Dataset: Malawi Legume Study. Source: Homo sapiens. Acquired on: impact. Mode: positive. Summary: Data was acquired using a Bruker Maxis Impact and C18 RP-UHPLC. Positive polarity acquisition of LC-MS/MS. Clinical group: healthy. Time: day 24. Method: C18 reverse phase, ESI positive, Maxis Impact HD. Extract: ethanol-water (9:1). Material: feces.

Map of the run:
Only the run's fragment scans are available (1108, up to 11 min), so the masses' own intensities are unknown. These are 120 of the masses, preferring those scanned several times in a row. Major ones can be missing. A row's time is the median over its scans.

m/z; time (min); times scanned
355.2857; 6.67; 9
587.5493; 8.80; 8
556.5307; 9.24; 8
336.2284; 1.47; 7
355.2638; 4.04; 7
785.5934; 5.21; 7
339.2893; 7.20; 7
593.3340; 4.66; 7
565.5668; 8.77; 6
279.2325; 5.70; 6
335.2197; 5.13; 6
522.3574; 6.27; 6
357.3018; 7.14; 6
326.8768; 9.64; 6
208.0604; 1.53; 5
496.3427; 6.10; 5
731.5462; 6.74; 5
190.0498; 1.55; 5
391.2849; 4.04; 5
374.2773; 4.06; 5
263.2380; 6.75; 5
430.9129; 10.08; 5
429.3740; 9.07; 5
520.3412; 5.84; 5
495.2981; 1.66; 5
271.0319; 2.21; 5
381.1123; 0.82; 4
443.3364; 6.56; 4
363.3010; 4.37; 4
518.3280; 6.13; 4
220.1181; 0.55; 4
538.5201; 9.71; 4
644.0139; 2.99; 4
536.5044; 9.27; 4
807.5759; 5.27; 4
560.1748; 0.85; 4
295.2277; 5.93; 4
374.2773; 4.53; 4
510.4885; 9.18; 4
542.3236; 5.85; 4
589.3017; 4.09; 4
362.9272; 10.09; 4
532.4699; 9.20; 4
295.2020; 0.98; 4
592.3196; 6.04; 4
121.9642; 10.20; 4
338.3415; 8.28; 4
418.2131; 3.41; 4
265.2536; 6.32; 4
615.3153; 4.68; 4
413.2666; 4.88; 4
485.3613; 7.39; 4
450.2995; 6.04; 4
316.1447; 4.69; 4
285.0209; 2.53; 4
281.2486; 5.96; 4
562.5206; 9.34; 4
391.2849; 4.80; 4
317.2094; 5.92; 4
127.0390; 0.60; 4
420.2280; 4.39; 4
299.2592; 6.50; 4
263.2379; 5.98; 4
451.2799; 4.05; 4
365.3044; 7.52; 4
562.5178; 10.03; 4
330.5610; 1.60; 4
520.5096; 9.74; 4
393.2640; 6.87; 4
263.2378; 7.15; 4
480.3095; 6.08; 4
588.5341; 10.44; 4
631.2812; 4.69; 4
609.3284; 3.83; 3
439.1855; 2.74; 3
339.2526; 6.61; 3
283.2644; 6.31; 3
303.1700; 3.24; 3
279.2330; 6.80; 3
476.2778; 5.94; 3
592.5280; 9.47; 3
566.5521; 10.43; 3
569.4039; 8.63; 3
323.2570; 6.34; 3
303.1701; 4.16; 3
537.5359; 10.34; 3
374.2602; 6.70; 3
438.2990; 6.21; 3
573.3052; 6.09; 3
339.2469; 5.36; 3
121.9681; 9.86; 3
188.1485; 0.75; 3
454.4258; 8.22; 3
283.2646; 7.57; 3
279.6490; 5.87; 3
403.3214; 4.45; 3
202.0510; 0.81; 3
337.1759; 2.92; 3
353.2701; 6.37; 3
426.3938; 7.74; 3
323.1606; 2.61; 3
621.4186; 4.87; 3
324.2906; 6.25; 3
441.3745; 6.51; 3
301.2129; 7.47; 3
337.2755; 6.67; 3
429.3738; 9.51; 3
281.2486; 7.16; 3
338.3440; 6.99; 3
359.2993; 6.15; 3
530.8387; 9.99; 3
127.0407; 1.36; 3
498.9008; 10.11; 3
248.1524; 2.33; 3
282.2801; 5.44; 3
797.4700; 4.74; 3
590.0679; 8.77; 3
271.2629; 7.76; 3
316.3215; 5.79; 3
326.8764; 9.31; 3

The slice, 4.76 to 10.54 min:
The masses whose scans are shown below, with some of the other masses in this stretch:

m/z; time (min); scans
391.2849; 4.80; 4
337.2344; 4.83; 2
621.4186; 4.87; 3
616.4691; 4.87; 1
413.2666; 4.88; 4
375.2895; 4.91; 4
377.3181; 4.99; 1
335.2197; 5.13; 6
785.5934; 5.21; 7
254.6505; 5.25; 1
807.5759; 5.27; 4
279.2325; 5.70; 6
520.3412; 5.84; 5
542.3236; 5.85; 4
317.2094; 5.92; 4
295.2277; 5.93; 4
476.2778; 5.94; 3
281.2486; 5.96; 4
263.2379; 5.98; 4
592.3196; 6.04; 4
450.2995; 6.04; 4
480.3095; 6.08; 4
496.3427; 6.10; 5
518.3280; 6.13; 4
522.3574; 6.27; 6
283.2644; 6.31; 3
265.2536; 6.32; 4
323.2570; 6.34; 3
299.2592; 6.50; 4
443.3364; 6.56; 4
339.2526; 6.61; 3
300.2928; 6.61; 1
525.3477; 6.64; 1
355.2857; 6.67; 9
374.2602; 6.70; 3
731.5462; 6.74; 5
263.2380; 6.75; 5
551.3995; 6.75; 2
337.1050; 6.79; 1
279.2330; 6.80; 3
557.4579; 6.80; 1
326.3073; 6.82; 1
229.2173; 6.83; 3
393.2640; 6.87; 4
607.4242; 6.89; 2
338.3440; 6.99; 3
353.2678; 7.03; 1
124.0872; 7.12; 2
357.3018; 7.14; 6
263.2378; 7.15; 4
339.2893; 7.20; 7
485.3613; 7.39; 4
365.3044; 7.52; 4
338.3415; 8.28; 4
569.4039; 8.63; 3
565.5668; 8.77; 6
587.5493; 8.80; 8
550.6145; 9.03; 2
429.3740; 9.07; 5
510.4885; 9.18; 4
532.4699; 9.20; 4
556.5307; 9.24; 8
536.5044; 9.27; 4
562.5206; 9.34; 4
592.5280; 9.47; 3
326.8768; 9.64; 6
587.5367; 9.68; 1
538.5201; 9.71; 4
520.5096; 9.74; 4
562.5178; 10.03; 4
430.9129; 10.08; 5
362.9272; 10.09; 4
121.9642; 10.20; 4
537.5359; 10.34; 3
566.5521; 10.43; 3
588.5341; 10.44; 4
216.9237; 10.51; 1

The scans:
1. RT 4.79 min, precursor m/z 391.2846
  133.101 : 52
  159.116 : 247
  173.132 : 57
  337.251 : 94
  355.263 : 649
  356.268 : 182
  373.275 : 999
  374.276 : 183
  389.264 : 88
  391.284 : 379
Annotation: Composition C24H39O4+; not identified further. Class: Steroids and steroid derivatives.
Peaks:
m/z 391.284 C24H39O4+ (precursor)
m/z 373.275 C24H37O3+
m/z 355.263 C24H35O2+
m/z 337.251 C24H33O+
m/z 173.132 C13H17+
m/z 133.101 C10H13+
Candidates, with the chance of each:
3beta-Hydroxy-11-oxo-5beta-cholan-24-oic Acid, CC(CCC(=O)O)C1CCC2C3CCC4CC(O)CCC4(C)C3C(=O)CC12C as [M+H]+ (6%)
cholic acid, CC(CCC(=O)O)C1CCC2C3C(O)CC4CC(O)CCC4(C)C3CC(O)C12C as [M+H-H2O]+ (4%)
3a,7k-chenodeoxy-cholic-acid, CC(CCC(=O)O)C1CCC2C3C(=O)CC4CC(O)CCC4(C)C3CCC12C as [M+H]+ (4%)
other (86%)

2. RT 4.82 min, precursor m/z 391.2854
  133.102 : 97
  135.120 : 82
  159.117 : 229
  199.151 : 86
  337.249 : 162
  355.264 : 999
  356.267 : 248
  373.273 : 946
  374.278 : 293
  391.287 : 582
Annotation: Composition C24H39O4+; not identified further. Class: Steroids and steroid derivatives.
Peaks:
m/z 391.287 C24H39O4+ (precursor)
m/z 373.273 C24H37O3+
m/z 355.264 C24H35O2+
m/z 159.117 C12H15+
m/z 133.102 C10H13+
Candidates, with the chance of each:
3beta-Hydroxy-11-oxo-5beta-cholan-24-oic Acid, CC(CCC(=O)O)C1CCC2C3CCC4CC(O)CCC4(C)C3C(=O)CC12C as [M+H]+ (6%)
cholic acid, CC(CCC(=O)O)C1CCC2C3C(O)CC4CC(O)CCC4(C)C3CC(O)C12C as [M+H-H2O]+ (4%)
3a,7k-chenodeoxy-cholic-acid, CC(CCC(=O)O)C1CCC2C3C(=O)CC4CC(O)CCC4(C)C3CCC12C as [M+H]+ (4%)
other (86%)

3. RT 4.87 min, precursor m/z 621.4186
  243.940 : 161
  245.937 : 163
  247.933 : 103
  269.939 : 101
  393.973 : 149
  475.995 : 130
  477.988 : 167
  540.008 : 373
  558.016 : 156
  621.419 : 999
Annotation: Composition C30H62NaO11+; not identified further. Another ion of the same compound would help confirm this. Some main peaks are unassigned, so the spectrum may be mixed.

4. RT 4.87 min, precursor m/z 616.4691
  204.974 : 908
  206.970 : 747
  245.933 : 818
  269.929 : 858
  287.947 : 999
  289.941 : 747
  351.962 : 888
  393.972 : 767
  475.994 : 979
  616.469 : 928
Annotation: Ion formula probably C30H66NO11+. A better scan would help confirm this. Some main peaks are unassigned, so the spectrum may be mixed.

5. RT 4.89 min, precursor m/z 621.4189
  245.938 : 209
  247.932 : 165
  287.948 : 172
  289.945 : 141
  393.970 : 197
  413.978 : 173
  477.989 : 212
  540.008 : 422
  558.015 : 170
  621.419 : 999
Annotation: Composition C30H62NaO11+; not identified further. Another ion of the same compound would help confirm this. Some main peaks are unassigned, so the spectrum may be mixed.

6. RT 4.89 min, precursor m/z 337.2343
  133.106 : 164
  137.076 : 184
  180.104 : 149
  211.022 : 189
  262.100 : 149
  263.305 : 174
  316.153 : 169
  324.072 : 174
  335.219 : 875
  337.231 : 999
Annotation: Ion formula probably C18H34NaO4+. Another ion of the same compound would help confirm this.

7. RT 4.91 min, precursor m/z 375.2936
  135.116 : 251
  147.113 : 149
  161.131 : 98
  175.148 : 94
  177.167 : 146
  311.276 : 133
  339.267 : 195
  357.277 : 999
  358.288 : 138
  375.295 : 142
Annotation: Precursor loses CH2O2 + H2O to 311.276.

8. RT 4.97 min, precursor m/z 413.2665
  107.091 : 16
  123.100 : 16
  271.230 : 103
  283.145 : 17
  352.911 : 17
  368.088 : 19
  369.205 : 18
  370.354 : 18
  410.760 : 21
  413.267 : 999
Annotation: Ion formula probably C24H38NaO4+. A better scan would help confirm this.

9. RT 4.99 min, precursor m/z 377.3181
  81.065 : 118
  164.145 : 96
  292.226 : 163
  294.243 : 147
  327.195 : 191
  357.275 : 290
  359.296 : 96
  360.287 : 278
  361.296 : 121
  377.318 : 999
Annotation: Ion formula probably C23H41N2O2+. A better scan would help confirm this.

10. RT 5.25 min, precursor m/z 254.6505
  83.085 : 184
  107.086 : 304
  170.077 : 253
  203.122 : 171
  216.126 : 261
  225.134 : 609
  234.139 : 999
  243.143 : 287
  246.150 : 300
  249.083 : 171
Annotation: No confident match or formula.

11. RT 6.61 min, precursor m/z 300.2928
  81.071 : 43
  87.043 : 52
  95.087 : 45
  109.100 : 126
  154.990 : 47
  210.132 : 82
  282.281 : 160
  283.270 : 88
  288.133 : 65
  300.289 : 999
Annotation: Composition C18H38NO2+; not identified further. A better scan would help confirm this.

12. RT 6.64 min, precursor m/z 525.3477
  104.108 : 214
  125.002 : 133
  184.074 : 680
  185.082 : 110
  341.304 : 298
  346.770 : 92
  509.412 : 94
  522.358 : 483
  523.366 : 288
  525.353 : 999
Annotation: Fragments with one fitting formula: 104.108 C5H14NO+. Often a marker: 104.108 (choline); isomers are possible.

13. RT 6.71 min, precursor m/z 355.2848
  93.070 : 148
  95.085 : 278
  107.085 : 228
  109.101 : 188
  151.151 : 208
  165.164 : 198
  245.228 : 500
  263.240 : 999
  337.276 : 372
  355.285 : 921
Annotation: Composition C21H39O4+; not identified further.
Peaks:
m/z 355.285 C21H39O4+ (precursor)
m/z 337.276 C21H37O3+
m/z 245.228 C18H29+
m/z 165.164 C12H21+
m/z 109.101 C8H13+
m/z 107.085 C8H11+
m/z 95.085 C7H11+
m/z 93.070 C7H9+

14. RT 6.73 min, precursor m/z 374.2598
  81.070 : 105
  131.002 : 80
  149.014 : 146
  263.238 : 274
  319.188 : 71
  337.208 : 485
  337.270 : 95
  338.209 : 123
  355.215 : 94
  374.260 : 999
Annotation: Fragments with one fitting formula: 81.070 C6H9+.

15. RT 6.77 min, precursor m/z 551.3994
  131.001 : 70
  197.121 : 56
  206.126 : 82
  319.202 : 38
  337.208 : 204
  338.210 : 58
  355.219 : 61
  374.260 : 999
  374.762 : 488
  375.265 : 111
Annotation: Ion formula probably C31H56N2O4P+. Another ion of the same compound would help confirm this.

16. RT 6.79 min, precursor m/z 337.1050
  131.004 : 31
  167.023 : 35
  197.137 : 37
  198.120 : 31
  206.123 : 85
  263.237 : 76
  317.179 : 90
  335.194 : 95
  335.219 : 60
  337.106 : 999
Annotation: Ion formula probably C18H18NaO5+. Another ion of the same compound would help confirm this.

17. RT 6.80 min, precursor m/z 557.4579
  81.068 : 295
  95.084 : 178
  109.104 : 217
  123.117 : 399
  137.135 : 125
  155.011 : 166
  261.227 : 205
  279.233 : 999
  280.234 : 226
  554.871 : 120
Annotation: Composition C36H61O4+; not identified further.

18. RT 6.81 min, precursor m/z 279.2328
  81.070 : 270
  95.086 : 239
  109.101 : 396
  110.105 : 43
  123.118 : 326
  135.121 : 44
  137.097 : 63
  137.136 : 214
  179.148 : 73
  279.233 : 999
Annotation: Likely the lipid FA 18:3 (C18H30O2, [M+H]+).
Peaks:
m/z 279.233 C18H31O2+ (precursor)
m/z 137.097 C9H13O+
m/z 123.118 C9H15+
m/z 109.101 C8H13+
m/z 95.086 C7H11+
m/z 81.070 C6H9+

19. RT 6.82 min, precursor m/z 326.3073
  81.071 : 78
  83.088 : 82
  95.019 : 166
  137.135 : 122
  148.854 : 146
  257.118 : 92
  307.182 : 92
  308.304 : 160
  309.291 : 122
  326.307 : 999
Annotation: Ion formula probably C20H40NO2+.

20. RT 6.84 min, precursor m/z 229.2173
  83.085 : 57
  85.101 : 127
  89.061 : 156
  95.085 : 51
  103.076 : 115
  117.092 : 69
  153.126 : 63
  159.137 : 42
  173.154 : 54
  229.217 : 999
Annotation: Composition C14H29O2+; not identified further. Class: Fatty Acyls.
Peaks:
m/z 229.217 C14H29O2+ (precursor)
m/z 173.154 C10H21O2+
m/z 159.137 C9H19O2+
m/z 117.092 C6H13O2+
m/z 103.076 C5H11O2+
m/z 95.085 C7H11+
m/z 85.101 C6H13+
m/z 83.085 C6H11+

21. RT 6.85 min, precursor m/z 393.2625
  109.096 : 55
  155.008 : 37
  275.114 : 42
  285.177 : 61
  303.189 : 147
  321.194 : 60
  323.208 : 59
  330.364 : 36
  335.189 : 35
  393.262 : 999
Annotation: Ion formula probably C21H38NaO5+. Another ion of the same compound would help confirm this.

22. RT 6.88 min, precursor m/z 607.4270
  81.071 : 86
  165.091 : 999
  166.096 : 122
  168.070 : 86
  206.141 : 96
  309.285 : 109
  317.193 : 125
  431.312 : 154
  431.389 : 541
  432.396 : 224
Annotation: Composition C35H59O8+; not identified further. A better scan would help confirm this.
Peaks:
m/z 432.396 C29H52O2+•
m/z 431.389 C29H51O2+
m/z 317.193 C23H25O+
m/z 165.091 C10H13O2+
m/z 81.071 C6H9+

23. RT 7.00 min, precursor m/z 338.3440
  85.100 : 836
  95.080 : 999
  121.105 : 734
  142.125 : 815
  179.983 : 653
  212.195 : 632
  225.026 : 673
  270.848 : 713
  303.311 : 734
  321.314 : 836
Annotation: Ion formula probably C22H44NO+.

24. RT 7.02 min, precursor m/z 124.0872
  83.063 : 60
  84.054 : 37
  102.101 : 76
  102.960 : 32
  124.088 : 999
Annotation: Composition C6H10N3+; not identified further.

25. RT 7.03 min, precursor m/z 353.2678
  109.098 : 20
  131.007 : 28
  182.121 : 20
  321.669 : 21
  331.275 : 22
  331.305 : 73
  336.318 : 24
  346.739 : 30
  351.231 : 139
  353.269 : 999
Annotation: Ion formula probably C21H37O4+. A better scan would help confirm this.

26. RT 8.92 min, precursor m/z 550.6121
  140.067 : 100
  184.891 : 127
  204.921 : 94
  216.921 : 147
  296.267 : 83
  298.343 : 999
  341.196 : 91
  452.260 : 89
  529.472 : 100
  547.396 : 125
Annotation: No confident match or formula.

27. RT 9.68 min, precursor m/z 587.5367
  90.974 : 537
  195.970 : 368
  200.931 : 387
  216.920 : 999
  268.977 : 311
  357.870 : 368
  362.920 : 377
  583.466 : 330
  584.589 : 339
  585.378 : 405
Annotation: Unassigned.

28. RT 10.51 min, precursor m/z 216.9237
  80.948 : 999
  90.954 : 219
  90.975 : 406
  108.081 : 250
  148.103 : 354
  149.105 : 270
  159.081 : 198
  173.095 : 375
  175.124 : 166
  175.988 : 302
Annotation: Probably not a sample metabolite as such: salt cluster ion, C2O2ClF3Na3+. A better scan would help confirm this.

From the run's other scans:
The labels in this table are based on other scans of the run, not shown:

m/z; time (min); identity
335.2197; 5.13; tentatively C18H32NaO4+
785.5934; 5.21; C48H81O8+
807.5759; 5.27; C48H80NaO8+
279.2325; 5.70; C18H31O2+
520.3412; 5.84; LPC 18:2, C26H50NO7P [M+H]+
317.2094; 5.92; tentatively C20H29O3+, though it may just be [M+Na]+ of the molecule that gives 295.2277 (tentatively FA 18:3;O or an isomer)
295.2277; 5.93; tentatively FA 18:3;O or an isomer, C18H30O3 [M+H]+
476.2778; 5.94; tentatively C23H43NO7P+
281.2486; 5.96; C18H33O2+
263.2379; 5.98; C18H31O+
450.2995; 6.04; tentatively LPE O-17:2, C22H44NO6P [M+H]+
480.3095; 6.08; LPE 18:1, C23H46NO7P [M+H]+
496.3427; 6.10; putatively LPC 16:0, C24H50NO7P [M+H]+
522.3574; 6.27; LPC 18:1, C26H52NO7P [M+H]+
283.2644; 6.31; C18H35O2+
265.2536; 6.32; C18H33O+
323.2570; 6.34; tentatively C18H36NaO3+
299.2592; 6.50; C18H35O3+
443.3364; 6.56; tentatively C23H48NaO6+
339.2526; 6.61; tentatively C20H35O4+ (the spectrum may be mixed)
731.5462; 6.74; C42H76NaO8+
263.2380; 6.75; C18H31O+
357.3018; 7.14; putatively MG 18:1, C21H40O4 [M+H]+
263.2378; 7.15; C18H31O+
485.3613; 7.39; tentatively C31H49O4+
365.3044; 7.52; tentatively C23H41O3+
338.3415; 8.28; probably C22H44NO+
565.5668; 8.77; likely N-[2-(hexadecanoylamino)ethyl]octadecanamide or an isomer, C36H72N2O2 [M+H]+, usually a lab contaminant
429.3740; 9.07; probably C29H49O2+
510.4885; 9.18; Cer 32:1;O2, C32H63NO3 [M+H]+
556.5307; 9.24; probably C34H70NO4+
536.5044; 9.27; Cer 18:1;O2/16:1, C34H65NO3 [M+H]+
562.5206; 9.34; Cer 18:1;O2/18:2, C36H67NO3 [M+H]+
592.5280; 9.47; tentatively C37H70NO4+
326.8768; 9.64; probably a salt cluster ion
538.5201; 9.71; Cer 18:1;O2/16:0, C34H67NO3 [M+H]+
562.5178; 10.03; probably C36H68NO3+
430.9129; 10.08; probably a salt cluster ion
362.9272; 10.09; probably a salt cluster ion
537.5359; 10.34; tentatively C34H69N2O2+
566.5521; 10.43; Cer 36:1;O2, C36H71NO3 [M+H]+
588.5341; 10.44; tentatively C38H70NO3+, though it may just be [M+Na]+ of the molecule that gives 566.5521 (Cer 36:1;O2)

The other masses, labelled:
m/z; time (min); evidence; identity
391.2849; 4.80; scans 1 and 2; C24H39O4+
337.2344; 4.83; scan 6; tentatively C18H34NaO4+
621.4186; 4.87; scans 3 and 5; probably C30H62NaO11+ (the spectrum may be mixed)
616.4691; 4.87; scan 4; tentatively C30H66NO11+ (the spectrum may be mixed)
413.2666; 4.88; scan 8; tentatively C24H38NaO4+
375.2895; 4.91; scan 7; unassigned
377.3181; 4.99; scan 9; tentatively C23H41N2O2+
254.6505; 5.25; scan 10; unassigned
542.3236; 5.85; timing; probably [M+Na]+ of the molecule that gives 520.3412 (LPC 18:2)
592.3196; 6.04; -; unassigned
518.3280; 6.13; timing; probably [M+Na]+ of the molecule that gives 496.3427 (putatively LPC 16:0)
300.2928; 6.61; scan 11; probably C18H38NO2+
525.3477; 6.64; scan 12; unassigned
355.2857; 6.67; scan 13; C21H39O4+
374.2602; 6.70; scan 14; unassigned
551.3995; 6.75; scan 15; tentatively C31H56N2O4P+
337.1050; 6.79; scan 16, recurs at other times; tentatively C18H18NaO5+ (perhaps background, or a peak's tail)
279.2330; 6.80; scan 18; likely FA 18:3, C18H30O2 [M+H]+
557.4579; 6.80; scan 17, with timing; probably [2M+H]+ of the molecule that gives 279.2330 (likely FA 18:3)
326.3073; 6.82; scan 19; tentatively C20H40NO2+
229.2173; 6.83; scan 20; C14H29O2+
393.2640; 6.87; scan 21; tentatively C21H38NaO5+
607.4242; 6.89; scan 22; probably C35H59O8+
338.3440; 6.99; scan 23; tentatively C22H44NO+
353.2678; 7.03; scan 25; tentatively C21H37O4+
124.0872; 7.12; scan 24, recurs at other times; probably C6H10N3+ (perhaps background, or a peak's tail)
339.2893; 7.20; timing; probably [M+H-H2O]+ of the molecule that gives 357.3018 (putatively MG 18:1)
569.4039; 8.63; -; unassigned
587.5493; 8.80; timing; probably [M+Na]+ of the molecule that gives 565.5668 (likely N-[2-(hexadecanoylamino)ethyl]octadecanamide or an isomer), usually a lab contaminant
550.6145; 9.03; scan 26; unassigned
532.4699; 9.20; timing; probably [M+Na]+ of the molecule that gives 510.4885 (Cer 32:1;O2)
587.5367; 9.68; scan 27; unassigned
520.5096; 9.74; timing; probably [M+H-H2O]+ of the molecule that gives 538.5201 (Cer 18:1;O2/16:0)
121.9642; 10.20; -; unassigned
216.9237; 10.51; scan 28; probably a salt cluster ion

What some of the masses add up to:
- At 5.84 min, 2 masses probably come from one molecule, LPC 18:2 (C26H50NO7P): 520.3412 [M+H]+ and 542.3236 [M+Na]+.
- At 6.10 min, 2 masses probably come from one molecule, putatively LPC 16:0 (C24H50NO7P): 496.3427 [M+H]+ and 518.3280 [M+Na]+.
- At 6.80 min, 2 masses probably come from one molecule, likely FA 18:3 (C18H30O2): 279.2330 [M+H]+ and 557.4579 [2M+H]+.
- At 7.14 min, 2 masses probably come from one molecule, putatively MG 18:1 (C21H40O4): 357.3018 [M+H]+ and 339.2893 [M+H-H2O]+.
- At 8.77 min, 2 masses probably come from one molecule, likely N-[2-(hexadecanoylamino)ethyl]octadecanamide or an isomer (C36H72N2O2), usually a lab contaminant: 565.5668 [M+H]+ and 587.5493 [M+Na]+.
- At 9.18 min, 2 masses probably come from one molecule, Cer 32:1;O2 (C32H63NO3): 510.4885 [M+H]+ and 532.4699 [M+Na]+.
- At 9.71 min, 2 masses probably come from one molecule, Cer 18:1;O2/16:0 (C34H67NO3): 538.5201 [M+H]+ and 520.5096 [M+H-H2O]+.